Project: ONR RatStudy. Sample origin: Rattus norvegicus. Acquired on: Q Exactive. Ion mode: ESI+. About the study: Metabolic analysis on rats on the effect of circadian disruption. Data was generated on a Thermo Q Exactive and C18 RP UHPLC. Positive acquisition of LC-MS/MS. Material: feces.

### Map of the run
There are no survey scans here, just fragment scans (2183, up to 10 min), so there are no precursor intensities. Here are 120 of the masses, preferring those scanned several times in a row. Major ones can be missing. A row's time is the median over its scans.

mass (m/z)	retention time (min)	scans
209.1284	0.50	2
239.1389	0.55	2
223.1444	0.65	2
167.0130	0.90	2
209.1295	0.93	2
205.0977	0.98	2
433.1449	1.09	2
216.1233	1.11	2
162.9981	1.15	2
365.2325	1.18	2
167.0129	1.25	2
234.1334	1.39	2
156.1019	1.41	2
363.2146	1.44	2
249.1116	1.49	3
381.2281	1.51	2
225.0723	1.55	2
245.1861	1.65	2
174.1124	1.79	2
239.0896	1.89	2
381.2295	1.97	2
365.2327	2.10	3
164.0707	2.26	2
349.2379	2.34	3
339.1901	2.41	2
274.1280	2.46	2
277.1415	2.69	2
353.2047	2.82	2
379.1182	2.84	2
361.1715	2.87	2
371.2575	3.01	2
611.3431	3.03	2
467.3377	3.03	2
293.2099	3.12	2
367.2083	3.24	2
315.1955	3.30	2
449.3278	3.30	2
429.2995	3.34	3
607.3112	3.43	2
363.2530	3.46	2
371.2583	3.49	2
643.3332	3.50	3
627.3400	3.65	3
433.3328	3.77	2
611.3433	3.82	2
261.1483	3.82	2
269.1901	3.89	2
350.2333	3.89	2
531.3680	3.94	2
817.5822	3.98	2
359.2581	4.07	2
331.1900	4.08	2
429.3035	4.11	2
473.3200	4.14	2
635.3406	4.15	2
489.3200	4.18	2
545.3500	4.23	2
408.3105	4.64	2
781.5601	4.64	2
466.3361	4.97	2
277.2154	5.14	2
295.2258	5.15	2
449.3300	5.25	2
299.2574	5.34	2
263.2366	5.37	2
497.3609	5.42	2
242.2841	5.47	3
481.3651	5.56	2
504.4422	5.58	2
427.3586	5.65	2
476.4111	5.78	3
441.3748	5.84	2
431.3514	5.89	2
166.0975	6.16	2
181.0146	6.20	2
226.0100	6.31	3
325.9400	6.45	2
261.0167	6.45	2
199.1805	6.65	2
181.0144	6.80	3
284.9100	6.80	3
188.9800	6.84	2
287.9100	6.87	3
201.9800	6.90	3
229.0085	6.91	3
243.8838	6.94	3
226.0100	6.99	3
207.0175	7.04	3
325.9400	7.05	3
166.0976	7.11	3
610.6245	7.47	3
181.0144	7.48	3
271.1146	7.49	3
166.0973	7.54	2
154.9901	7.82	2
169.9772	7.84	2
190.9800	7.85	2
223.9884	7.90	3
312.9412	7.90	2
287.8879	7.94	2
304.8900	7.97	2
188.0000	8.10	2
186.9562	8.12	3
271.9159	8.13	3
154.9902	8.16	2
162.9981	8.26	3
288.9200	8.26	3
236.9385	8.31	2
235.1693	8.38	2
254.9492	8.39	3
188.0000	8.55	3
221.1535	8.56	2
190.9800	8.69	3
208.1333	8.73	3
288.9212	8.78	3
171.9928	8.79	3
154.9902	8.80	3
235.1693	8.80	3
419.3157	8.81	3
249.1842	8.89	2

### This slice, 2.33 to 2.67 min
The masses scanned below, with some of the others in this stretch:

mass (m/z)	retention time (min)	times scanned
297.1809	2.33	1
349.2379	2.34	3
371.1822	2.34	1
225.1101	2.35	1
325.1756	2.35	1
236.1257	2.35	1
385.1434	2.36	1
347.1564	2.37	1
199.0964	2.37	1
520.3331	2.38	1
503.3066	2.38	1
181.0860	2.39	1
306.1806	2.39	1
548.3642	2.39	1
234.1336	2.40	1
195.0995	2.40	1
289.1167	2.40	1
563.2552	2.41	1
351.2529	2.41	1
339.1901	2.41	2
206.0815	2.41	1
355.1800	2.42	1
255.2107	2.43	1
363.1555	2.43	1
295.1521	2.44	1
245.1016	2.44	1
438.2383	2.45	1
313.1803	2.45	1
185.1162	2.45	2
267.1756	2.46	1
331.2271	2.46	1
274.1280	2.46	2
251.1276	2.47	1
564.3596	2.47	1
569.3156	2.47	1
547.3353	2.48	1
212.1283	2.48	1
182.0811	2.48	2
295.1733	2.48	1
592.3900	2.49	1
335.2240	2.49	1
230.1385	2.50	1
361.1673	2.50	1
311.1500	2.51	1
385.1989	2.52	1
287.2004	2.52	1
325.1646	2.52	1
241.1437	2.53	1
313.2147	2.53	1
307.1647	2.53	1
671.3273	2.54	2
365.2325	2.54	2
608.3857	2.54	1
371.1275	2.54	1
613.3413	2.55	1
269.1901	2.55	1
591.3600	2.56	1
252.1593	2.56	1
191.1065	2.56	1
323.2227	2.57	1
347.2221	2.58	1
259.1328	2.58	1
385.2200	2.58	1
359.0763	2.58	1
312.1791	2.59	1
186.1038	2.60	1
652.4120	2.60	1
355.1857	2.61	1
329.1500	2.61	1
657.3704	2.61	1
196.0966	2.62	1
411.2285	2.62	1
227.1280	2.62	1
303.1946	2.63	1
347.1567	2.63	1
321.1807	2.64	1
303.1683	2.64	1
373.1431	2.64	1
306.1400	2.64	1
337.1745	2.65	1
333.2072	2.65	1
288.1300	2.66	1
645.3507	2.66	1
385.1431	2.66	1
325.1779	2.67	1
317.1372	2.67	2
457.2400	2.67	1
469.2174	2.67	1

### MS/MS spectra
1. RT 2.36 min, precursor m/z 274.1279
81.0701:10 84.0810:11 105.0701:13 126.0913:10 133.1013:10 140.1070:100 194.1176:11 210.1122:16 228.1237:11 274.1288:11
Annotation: Ion formula probably C12H20NO6+.
Assigned peaks:
81.0701 = C6H9+
84.0810 = C5H10N+
105.0701 = C8H9+
126.0913 = C7H12NO+
140.1070 = C8H14NO+
194.1176 = C11H16NO2+ (loss of CH4O4)
210.1122 = C11H16NO3+ (loss of CH2O2 + H2O)
228.1237 = C11H18NO4+ (loss of CH2O2)
274.1288 = precursor

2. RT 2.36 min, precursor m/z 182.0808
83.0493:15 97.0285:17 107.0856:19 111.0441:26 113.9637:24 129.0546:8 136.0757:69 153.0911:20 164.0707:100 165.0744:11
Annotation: The ion is C9H12NO3+.
Assigned peaks:
83.0493 = C5H7O+ (loss of C4H5NO2)
97.0285 = C5H5O2+ (loss of C4H7NO)
107.0856 = C8H11+ (loss of CHNO3)
111.0441 = C6H7O2+ (loss of C3H5NO)
129.0546 = C6H9O3+ (loss of C3H3N)
136.0757 = C8H10NO+ (loss of CH2O2)
164.0707 = C9H10NO2+ (loss of H2O)

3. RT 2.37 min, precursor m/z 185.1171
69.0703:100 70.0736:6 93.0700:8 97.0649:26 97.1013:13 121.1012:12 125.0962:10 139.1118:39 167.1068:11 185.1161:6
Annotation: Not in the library, but it fragments like Allyl hexanoate (C=CCOC(=O)CCCCC) offset by +27.9949 = +CO. (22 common, 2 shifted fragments) That gives C10H16O3 ([M+H]+). The formula is firmer than the structure.
Assigned peaks:
69.0703 = C5H9+
93.0700 = C7H9+ (loss of C3H8O3)
97.0649 = C6H9O+ (loss of C4H8O2)
97.1013 = C7H13+ (loss of C3H4O3)
125.0962 = C8H13O+ (loss of C2H4O2)
139.1118 = C9H15O+ (loss of CH2O2)
167.1068 = C10H15O2+ (loss of H2O)
185.1161 = precursor

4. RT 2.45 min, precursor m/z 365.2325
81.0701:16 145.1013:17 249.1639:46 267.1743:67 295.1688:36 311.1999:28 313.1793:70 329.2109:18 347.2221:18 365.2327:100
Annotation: C21H33O5+; most likely C21H32O5 as [M+H]+. No structure assigned.
Assigned peaks:
81.0701 = C6H9+
145.1013 = C11H13+
249.1639 = C19H21+
267.1743 = C19H23O+
295.1688 = C20H23O2+
311.1999 = C21H27O2+ (loss of 3 H2O)
313.1793 = C20H25O3+
329.2109 = C21H29O3+ (loss of 2 H2O)
347.2221 = C21H31O4+ (loss of H2O)
365.2327 = precursor
Ranked candidates for C21H32O5 [M+H]+:
3a,11b,21-Trihydroxy-20-oxo-5b-pregnan-18-al, CC12CCC(O)CC1CCC1C2C(O)CC2(C=O)C(C(=O)CO)CCC12 0.06
Tetrahydrocortisone, CC12CCC(O)CC1CCC1C2C(=O)CC2(C)C1CCC2(O)C(=O)CO 0.06
something else 0.88

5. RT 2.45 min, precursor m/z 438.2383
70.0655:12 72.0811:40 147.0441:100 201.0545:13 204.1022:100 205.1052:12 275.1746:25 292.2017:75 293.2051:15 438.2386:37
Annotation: [M+H]+ of C25H31N3O4. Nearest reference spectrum Dicoumaroyl Spermidine, O=C(C=Cc1ccc(O)cc1)NCCCCNCCCNC(=O)C=Cc1ccc(O)cc1; the fit is partial, so an isomer is as likely.
Assigned peaks:
72.0811 = C4H10N+
147.0441 = C9H7O2+
204.1022 = C12H14NO2+
275.1746 = C16H23N2O2+
292.2017 = C16H26N3O2+
438.2386 = precursor

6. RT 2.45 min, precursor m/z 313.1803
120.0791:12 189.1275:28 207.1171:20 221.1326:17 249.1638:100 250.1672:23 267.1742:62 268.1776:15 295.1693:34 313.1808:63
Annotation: Precursor ion composition C20H25O3+; no structure assigned.
Assigned peaks:
189.1275 = C13H17O+
207.1171 = C16H15+
221.1326 = C17H17+ (loss of C3H8O3)
249.1638 = C19H21+ (loss of CH2O2 + H2O)
267.1742 = C19H23O+ (loss of CH2O2)
295.1693 = C20H23O2+ (loss of H2O)
313.1808 = precursor

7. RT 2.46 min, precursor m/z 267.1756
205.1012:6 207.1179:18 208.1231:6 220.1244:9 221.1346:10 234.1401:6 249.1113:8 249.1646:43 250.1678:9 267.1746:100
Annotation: The ion is C19H23O+.
Assigned peaks:
205.1012 = C16H13+
207.1179 = C16H15+ (loss of C3H8O)
220.1244 = C17H16+•
234.1401 = C18H18+•
249.1646 = C19H21+ (loss of H2O)
267.1746 = precursor

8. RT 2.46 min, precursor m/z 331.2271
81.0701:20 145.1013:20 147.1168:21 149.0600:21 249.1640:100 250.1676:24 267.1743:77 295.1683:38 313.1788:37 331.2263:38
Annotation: The ion is C21H31O3+.
Assigned peaks:
81.0701 = C6H9+
145.1013 = C11H13+
147.1168 = C11H15+
149.0600 = C9H9O2+
249.1640 = C19H21+
267.1743 = C19H23O+
331.2263 = precursor

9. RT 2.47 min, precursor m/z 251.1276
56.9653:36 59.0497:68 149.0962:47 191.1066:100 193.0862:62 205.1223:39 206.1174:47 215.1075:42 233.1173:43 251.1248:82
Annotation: Precursor loses H2O to 233.1173, 2 H2O to 215.1075, CH2O2 to 205.1223, C2H4O2 to 191.1066. Fragments with one fitting formula: 59.0497 C3H7O+. No formula scored well. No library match.

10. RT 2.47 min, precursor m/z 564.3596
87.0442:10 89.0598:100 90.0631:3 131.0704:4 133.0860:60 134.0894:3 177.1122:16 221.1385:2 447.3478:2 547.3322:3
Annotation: Putatively dodecaethylene glycol (C24H50O13, [M+NH4]+): OCCOCCOCCOCCOCCOCCOCCOCCOCCOCCOCCOCCO.
Assigned peaks:
87.0442 = C4H7O2+
89.0598 = C4H9O2+ from *CCOCCO
131.0704 = C6H11O3+
177.1122 = C8H17O4+ from *CCOCCOCCOCCO
221.1385 = C10H21O5+ from *CCOCCOCCOCCOCCO
547.3322 = C24H51O13+ (loss of NH3)

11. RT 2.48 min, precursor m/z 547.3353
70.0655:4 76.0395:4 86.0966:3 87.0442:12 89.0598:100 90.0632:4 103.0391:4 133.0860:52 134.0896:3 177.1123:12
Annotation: Appears at about the same time as scan 10, and together they fit one molecule, C24H50O13, as [M+NH4]+ there and [M+H]+ here. Likely dodecaethylene glycol, OCCOCCOCCOCCOCCOCCOCCOCCOCCOCCOCCOCCO (C24H50O13, [M+H]+).
Assigned peaks:
87.0442 = C4H7O2+
89.0598 = C4H9O2+ from *CCOCCO
177.1123 = C8H17O4+ from *CCOCCOCCOCCO
Ranked candidates for C24H50O13 [M+H]+:
dodecaethylene glycol, OCCOCCOCCOCCOCCOCCOCCOCCOCCOCCOCCOCCO 0.83
something else 0.17

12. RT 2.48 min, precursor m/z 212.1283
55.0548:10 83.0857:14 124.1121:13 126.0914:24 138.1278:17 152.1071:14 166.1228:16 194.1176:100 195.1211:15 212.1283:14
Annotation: The ion is C11H18NO3+.
Assigned peaks:
55.0548 = C4H7+
83.0857 = C6H11+
124.1121 = C8H14N+ (loss of C3H4O3)
126.0914 = C7H12NO+ (loss of C4H6O2)
138.1278 = C9H16N+ (loss of C2H2O3)
152.1071 = C9H14NO+ (loss of C2H4O2)
166.1228 = C10H16NO+ (loss of CH2O2)
194.1176 = C11H16NO2+ (loss of H2O)
212.1283 = precursor

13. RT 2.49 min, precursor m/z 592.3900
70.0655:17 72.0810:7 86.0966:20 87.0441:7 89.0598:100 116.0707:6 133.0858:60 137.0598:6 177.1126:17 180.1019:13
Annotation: Ion formula probably C26H58NO13+.
Assigned peaks:
87.0441 = C4H7O2+
89.0598 = C4H9O2+
137.0598 = C8H9O2+
177.1126 = C8H17O4+
180.1019 = C10H14NO2+

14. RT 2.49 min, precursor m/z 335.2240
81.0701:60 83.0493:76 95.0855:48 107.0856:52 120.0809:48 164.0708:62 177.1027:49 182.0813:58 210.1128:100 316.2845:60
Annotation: Fragments with one fitting formula: 120.0809 C8H10N+, 107.0856 C8H11+, 95.0855 C7H11+, 81.0701 C6H9+. No formula scored well. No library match.

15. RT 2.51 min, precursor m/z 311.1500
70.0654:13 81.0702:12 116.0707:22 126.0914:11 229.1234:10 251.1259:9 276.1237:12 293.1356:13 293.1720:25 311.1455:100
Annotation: Fragments with one fitting formula: 116.0707 C5H10NO2+, 81.0702 C6H9+, 70.0654 C4H8N+. No formula scored well. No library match.

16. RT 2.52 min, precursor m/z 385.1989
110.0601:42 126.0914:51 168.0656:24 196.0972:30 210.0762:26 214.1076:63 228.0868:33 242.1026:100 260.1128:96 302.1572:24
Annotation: Ion formula probably C21H30NaO5+. The call may need more than this one scan. Some main peaks are unassigned, so the spectrum may be mixed.

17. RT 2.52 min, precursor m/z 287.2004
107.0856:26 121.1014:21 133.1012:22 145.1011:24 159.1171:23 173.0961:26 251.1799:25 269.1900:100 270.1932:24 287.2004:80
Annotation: Precursor loses H2O to 269.1900, 2 H2O to 251.1799. Fragments with one fitting formula: 159.1171 C12H15+, 145.1011 C11H13+, 107.0856 C8H11+. No formula scored well. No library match.

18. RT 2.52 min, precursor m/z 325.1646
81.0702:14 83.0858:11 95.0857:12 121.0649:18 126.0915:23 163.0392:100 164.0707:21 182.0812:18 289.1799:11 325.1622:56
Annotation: Fragments with one fitting formula: 95.0857 C7H11+, 83.0858 C6H11+, 81.0702 C6H9+. Candidate ion formulas, none certain: C11H26N4O5P+ 0.18. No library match.

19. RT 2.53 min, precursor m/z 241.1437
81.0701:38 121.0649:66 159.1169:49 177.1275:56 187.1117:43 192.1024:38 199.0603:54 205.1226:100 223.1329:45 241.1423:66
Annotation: C13H21O4+; most likely C13H20O4 as [M+H]+. No structure assigned.
Assigned peaks:
81.0701 = C6H9+
121.0649 = C8H9O+
159.1169 = C12H15+
177.1275 = C12H17O+ (loss of CH2O2 + H2O)
187.1117 = C13H15O+ (loss of 3 H2O)
205.1226 = C13H17O2+ (loss of 2 H2O)
223.1329 = C13H19O3+ (loss of H2O)
241.1423 = precursor

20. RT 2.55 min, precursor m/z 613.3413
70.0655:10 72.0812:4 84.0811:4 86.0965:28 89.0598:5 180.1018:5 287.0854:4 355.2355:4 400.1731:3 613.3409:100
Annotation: Fragments with one fitting formula: 89.0598 C4H9O2+, 86.0965 C5H12N+, 84.0811 C5H10N+, 72.0812 C4H10N+, 70.0655 C4H8N+. No formula scored well. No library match.

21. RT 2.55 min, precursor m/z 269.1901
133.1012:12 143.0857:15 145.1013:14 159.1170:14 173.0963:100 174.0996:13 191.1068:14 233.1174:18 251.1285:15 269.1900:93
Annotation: Ion formula probably C19H25O+.
Assigned peaks:
143.0857 = C11H11+
145.1013 = C11H13+
159.1170 = C12H15+
173.0963 = C12H13O+ (loss of C7H12)
269.1900 = precursor

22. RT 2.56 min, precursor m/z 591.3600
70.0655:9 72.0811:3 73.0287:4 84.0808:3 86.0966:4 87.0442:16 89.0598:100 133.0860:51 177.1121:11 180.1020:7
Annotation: Best structure, with high confidence: HO-PEG13-OH, OCCOCCOCCOCCOCCOCCOCCOCCOCCOCCOCCOCCOCCO (C26H54O14, [M+H]+).
Assigned peaks:
87.0442 = C4H7O2+
89.0598 = C4H9O2+ from *CCOCCO
177.1121 = C8H17O4+ from *CCOCCOCCOCCO
Ranked candidates for C26H54O14 [M+H]+:
HO-PEG13-OH, OCCOCCOCCOCCOCCOCCOCCOCCOCCOCCOCCOCCOCCO 0.94
something else 0.06

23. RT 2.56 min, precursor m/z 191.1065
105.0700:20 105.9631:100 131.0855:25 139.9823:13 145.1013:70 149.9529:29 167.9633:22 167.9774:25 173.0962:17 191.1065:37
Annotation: The ion is C12H15O2+. Some main peaks are unassigned, so the spectrum may be mixed.

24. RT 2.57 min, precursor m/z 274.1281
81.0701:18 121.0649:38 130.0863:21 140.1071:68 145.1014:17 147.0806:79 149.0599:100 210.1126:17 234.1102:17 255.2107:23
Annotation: Ion formula probably C12H20NO6+.
Assigned peaks:
81.0701 = C6H9+
121.0649 = C8H9O+
130.0863 = C6H12NO2+
140.1071 = C8H14NO+
145.1014 = C11H13+
147.0806 = C10H11O+
149.0599 = C9H9O2+
210.1126 = C11H16NO3+ (loss of CH2O2 + H2O)

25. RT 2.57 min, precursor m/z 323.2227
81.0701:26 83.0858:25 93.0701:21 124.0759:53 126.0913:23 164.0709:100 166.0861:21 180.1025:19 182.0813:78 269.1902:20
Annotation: Precursor loses 3 H2O to 269.1902. Fragments with one fitting formula: 93.0701 C7H9+, 83.0858 C6H11+, 81.0701 C6H9+. No formula scored well. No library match.

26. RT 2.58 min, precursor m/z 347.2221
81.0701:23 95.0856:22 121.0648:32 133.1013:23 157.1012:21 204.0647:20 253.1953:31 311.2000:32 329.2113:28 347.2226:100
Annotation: Precursor loses H2O to 329.2113, 2 H2O to 311.2000. Fragments with one fitting formula: 157.1012 C12H13+, 95.0856 C7H11+, 81.0701 C6H9+. No formula scored well. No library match.

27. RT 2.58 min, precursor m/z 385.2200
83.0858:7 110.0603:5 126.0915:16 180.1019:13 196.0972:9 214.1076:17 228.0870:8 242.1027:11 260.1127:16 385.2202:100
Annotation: Fragments with one fitting formula: 83.0858 C6H11+. No formula scored well. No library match.

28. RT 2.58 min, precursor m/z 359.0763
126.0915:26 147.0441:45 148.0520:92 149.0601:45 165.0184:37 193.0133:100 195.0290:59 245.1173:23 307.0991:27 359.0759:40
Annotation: No formula scored well. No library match.

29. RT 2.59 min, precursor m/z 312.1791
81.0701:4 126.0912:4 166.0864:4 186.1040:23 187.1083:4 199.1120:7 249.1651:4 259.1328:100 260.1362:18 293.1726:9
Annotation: Ion formula probably C16H26NO5+. A better scan would help confirm this.
Assigned peaks:
186.1040 = C13H14O+•
199.1120 = C14H15O+
259.1328 = C16H19O3+ (loss of 2 H2O + NH3)

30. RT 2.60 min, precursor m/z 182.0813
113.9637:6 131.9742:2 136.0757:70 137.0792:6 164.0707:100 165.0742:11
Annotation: The ion is C9H12NO3+.
Assigned peaks:
136.0757 = C8H10NO+ (loss of CH2O2)
164.0707 = C9H10NO2+ (loss of H2O)

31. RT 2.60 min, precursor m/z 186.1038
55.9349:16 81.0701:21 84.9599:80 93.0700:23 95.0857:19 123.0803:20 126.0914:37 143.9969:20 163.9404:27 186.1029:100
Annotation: Fragments with one fitting formula: 95.0857 C7H11+, 93.0700 C7H9+, 81.0701 C6H9+. No formula scored well. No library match.

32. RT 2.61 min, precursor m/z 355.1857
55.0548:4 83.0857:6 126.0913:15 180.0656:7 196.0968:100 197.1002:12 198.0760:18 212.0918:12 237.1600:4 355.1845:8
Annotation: Ion formula probably C20H28NaO4+. This ion alone may not settle the call. Some main peaks are unassigned, so the spectrum may be mixed.

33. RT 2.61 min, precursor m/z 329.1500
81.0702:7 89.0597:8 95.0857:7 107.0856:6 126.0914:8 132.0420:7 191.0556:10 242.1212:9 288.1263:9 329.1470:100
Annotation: Fragments with one fitting formula: 107.0856 C8H11+, 95.0857 C7H11+, 89.0597 C4H9O2+, 81.0702 C6H9+. No formula scored well. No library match.

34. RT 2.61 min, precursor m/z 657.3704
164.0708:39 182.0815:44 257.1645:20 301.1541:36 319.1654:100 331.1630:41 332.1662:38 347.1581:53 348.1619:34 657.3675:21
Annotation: Ion formula probably C28H58NaO15+. This ion alone may not settle the call.

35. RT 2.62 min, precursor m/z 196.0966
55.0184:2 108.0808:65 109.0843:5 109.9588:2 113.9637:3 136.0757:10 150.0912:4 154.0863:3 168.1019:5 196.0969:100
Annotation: C10H14NO3+; most likely C10H13NO3 as [M+H]+. No structure assigned.
Assigned peaks:
108.0808 = C7H10N+ (loss of C3H4O3)
136.0757 = C8H10NO+ (loss of C2H4O2)
150.0912 = C9H12NO+ (loss of CH2O2)
154.0863 = C8H12NO2+ (loss of C2H2O)
168.1019 = C9H14NO2+ (loss of CO)
196.0969 = precursor
Ranked candidates for C10H13NO3 [M+H]+:
3-(5-formyl-2,4-dimethyl-1H-pyrrol-3-yl)propanoic acid, Cc1[nH]c(C=O)c(C)c1CCC(=O)O 0.47
3-(2-formyl-4,5-dimethyl-1H-pyrrol-3-yl)propanoic acid, Cc1[nH]c(C=O)c(CCC(=O)O)c1C 0.04
3-(4-ethyl-5-formyl-1H-pyrrol-3-yl)propanoic acid, CCc1c(CCC(=O)O)c[nH]c1C=O 0.03
3-(3-formyl-2,4-dimethylpyrrol-1-yl)propanoic acid, Cc1cn(CCC(=O)O)c(C)c1C=O 0.03
something else 0.43

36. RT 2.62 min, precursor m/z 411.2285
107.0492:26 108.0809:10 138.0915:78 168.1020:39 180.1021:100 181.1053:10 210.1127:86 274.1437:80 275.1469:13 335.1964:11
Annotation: C24H31N2O4+; most likely C24H30N2O4 as [M+H]+. No structure assigned. A better scan would help confirm this.
Assigned peaks:
107.0492 = C7H7O+
108.0809 = C7H10N+
138.0915 = C8H12NO+
168.1020 = C9H14NO2+
180.1021 = C10H14NO2+
210.1127 = C11H16NO3+
274.1437 = C16H20NO3+
335.1964 = C18H27N2O4+ (loss of C6H4)

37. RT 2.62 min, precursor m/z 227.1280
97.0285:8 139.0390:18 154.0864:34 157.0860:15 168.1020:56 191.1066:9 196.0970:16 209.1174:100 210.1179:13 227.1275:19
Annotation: C12H19O4+; most likely C12H18O4 as [M+H]+. No structure assigned.
Assigned peaks:
97.0285 = C5H5O2+
139.0390 = C7H7O3+ (loss of C5H12O)
157.0860 = C8H13O3+ (loss of C4H6O)
191.1066 = C12H15O2+ (loss of 2 H2O)
209.1174 = C12H17O3+ (loss of H2O)
227.1275 = precursor

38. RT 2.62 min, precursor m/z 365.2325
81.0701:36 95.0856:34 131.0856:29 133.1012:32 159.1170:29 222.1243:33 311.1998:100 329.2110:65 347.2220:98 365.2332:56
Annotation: C21H33O5+; most likely C21H32O5 as [M+H]+. No structure assigned.
Assigned peaks:
81.0701 = C6H9+
95.0856 = C7H11+
131.0856 = C10H11+
159.1170 = C12H15+
222.1243 = C13H18O3+•
311.1998 = C21H27O2+ (loss of 3 H2O)
329.2110 = C21H29O3+ (loss of 2 H2O)
347.2220 = C21H31O4+ (loss of H2O)
365.2332 = precursor

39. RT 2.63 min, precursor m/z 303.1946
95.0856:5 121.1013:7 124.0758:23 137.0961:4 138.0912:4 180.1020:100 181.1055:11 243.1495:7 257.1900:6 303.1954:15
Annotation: The ion is C19H27O3+. A better scan would help confirm this. Some main peaks are unassigned, so the spectrum may be mixed.

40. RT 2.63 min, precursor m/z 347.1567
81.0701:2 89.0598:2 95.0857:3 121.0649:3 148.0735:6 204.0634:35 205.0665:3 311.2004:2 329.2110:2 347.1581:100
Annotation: Fragments with one fitting formula: 95.0857 C7H11+, 89.0598 C4H9O2+, 81.0701 C6H9+. No formula scored well. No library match.

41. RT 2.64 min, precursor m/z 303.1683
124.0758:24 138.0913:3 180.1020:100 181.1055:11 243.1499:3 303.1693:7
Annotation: Ion formula probably C17H23N2O3+.
Assigned peaks:
124.0758 = C7H10NO+
180.1020 = C10H14NO2+
303.1693 = precursor

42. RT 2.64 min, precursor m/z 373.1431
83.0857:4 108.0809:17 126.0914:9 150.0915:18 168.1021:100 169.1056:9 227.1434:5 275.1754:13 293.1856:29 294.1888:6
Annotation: Precursor loses SO3 to 293.1856. Fragments with one fitting formula: 108.0809 C7H10N+. Candidate ion formulas, none certain: C16H25N2O6S+ 0.16. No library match.

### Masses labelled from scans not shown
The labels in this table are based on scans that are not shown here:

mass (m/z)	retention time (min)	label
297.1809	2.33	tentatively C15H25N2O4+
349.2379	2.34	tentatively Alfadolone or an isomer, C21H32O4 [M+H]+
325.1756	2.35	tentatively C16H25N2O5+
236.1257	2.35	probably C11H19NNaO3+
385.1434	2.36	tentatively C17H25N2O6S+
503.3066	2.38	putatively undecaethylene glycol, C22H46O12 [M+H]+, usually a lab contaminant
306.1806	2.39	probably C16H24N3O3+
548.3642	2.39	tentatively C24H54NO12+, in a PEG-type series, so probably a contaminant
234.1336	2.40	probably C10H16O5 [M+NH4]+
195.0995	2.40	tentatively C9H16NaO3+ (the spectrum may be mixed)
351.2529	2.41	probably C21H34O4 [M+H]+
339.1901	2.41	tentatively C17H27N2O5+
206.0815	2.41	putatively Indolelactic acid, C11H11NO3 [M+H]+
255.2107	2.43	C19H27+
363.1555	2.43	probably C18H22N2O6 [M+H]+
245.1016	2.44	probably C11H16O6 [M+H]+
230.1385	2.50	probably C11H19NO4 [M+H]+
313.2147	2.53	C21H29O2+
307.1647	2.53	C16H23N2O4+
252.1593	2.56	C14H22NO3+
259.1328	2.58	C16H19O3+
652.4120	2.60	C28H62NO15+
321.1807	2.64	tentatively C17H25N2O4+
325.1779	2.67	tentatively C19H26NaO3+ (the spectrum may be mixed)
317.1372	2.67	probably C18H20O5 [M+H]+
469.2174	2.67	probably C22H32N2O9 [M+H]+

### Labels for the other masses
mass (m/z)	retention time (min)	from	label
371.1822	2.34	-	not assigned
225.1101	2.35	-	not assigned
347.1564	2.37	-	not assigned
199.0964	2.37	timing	probably [M+H-H2O]+ of the molecule that gives 234.1336 (C10H16O5)
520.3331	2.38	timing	probably [M+NH4]+ of the molecule that gives 503.3066 (putatively undecaethylene glycol), usually a lab contaminant
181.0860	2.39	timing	probably [M+H-2H2O]+ of the molecule that gives 234.1336 (C10H16O5)
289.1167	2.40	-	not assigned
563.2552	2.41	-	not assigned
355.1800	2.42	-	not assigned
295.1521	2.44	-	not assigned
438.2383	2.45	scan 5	tentatively Dicoumaroyl Spermidine or an isomer, C25H31N3O4 [M+H]+
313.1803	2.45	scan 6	C20H25O3+
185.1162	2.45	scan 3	probably C10H16O3 [M+H]+
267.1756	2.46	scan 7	C19H23O+
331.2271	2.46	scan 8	C21H31O3+
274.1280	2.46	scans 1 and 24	tentatively C12H20NO6+
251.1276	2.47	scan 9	not assigned
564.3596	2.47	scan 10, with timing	probably [M+NH4]+ of the molecule that gives 547.3353 (likely dodecaethylene glycol), usually a lab contaminant
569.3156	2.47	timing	probably [M+Na]+ of the molecule that gives 547.3353 (likely dodecaethylene glycol), usually a lab contaminant
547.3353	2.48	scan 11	likely dodecaethylene glycol, C24H50O13 [M+H]+, usually a lab contaminant
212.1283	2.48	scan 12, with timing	probably [M+H-H2O]+ of the molecule that gives 230.1385 (C11H19NO4)
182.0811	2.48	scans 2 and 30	C9H12NO3+
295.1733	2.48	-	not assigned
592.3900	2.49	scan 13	tentatively C26H58NO13+, in a PEG-type series, so probably a contaminant
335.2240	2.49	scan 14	not assigned
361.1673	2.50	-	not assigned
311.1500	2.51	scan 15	not assigned
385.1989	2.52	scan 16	tentatively C21H30NaO5+ (the spectrum may be mixed)
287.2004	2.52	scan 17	not assigned
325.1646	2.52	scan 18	not assigned
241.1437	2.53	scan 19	probably C13H20O4 [M+H]+
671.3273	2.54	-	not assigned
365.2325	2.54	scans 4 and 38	probably C21H32O5 [M+H]+
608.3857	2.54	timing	probably [M+NH4]+ of the molecule that gives 591.3600 (HO-PEG13-OH), usually a lab contaminant
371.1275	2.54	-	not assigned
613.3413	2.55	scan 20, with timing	probably [M+Na]+ of the molecule that gives 591.3600 (HO-PEG13-OH), usually a lab contaminant
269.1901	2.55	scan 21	tentatively C19H25O+
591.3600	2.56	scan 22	HO-PEG13-OH, C26H54O14 [M+H]+, usually a lab contaminant
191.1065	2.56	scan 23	probably C12H15O2+ (the spectrum may be mixed)
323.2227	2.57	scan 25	not assigned
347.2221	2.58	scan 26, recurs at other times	not assigned (perhaps background, or a peak's tail)
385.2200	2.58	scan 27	not assigned
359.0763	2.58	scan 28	not assigned
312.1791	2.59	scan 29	tentatively C16H26NO5+
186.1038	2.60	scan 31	not assigned
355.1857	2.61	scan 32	tentatively C20H28NaO4+ (the spectrum may be mixed)
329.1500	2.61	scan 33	not assigned
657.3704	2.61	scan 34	tentatively C28H58NaO15+
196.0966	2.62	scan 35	probably C10H13NO3 [M+H]+
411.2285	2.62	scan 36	probably C24H30N2O4 [M+H]+
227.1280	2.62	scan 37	probably C12H18O4 [M+H]+
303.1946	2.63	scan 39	probably C19H27O3+ (the spectrum may be mixed)
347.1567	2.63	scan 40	not assigned
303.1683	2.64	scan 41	tentatively C17H23N2O3+
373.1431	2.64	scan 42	not assigned
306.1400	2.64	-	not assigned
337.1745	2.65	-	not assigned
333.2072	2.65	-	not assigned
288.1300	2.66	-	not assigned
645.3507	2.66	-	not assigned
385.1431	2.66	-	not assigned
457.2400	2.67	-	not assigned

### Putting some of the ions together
- At 2.38 min, 2 masses probably come from one molecule, putatively undecaethylene glycol (C22H46O12), usually a lab contaminant: 503.3066 [M+H]+ and 520.3331 [M+NH4]+.
- At 2.40 min, 3 masses probably come from one molecule, C10H16O5: 234.1336 [M+NH4]+, 199.0964 [M+H-H2O]+ and 181.0860 [M+H-2H2O]+.
- At 2.48 min, 3 masses probably come from one molecule, likely dodecaethylene glycol (C24H50O13), usually a lab contaminant: 547.3353 [M+H]+, 569.3156 [M+Na]+ and 564.3596 [M+NH4]+.
- At 2.50 min, 2 masses probably come from one molecule, C11H19NO4: 230.1385 [M+H]+ and 212.1283 [M+H-H2O]+.
- At 2.56 min, 3 masses probably come from one molecule, HO-PEG13-OH (C26H54O14), usually a lab contaminant: 591.3600 [M+H]+, 613.3413 [M+Na]+ and 608.3857 [M+NH4]+.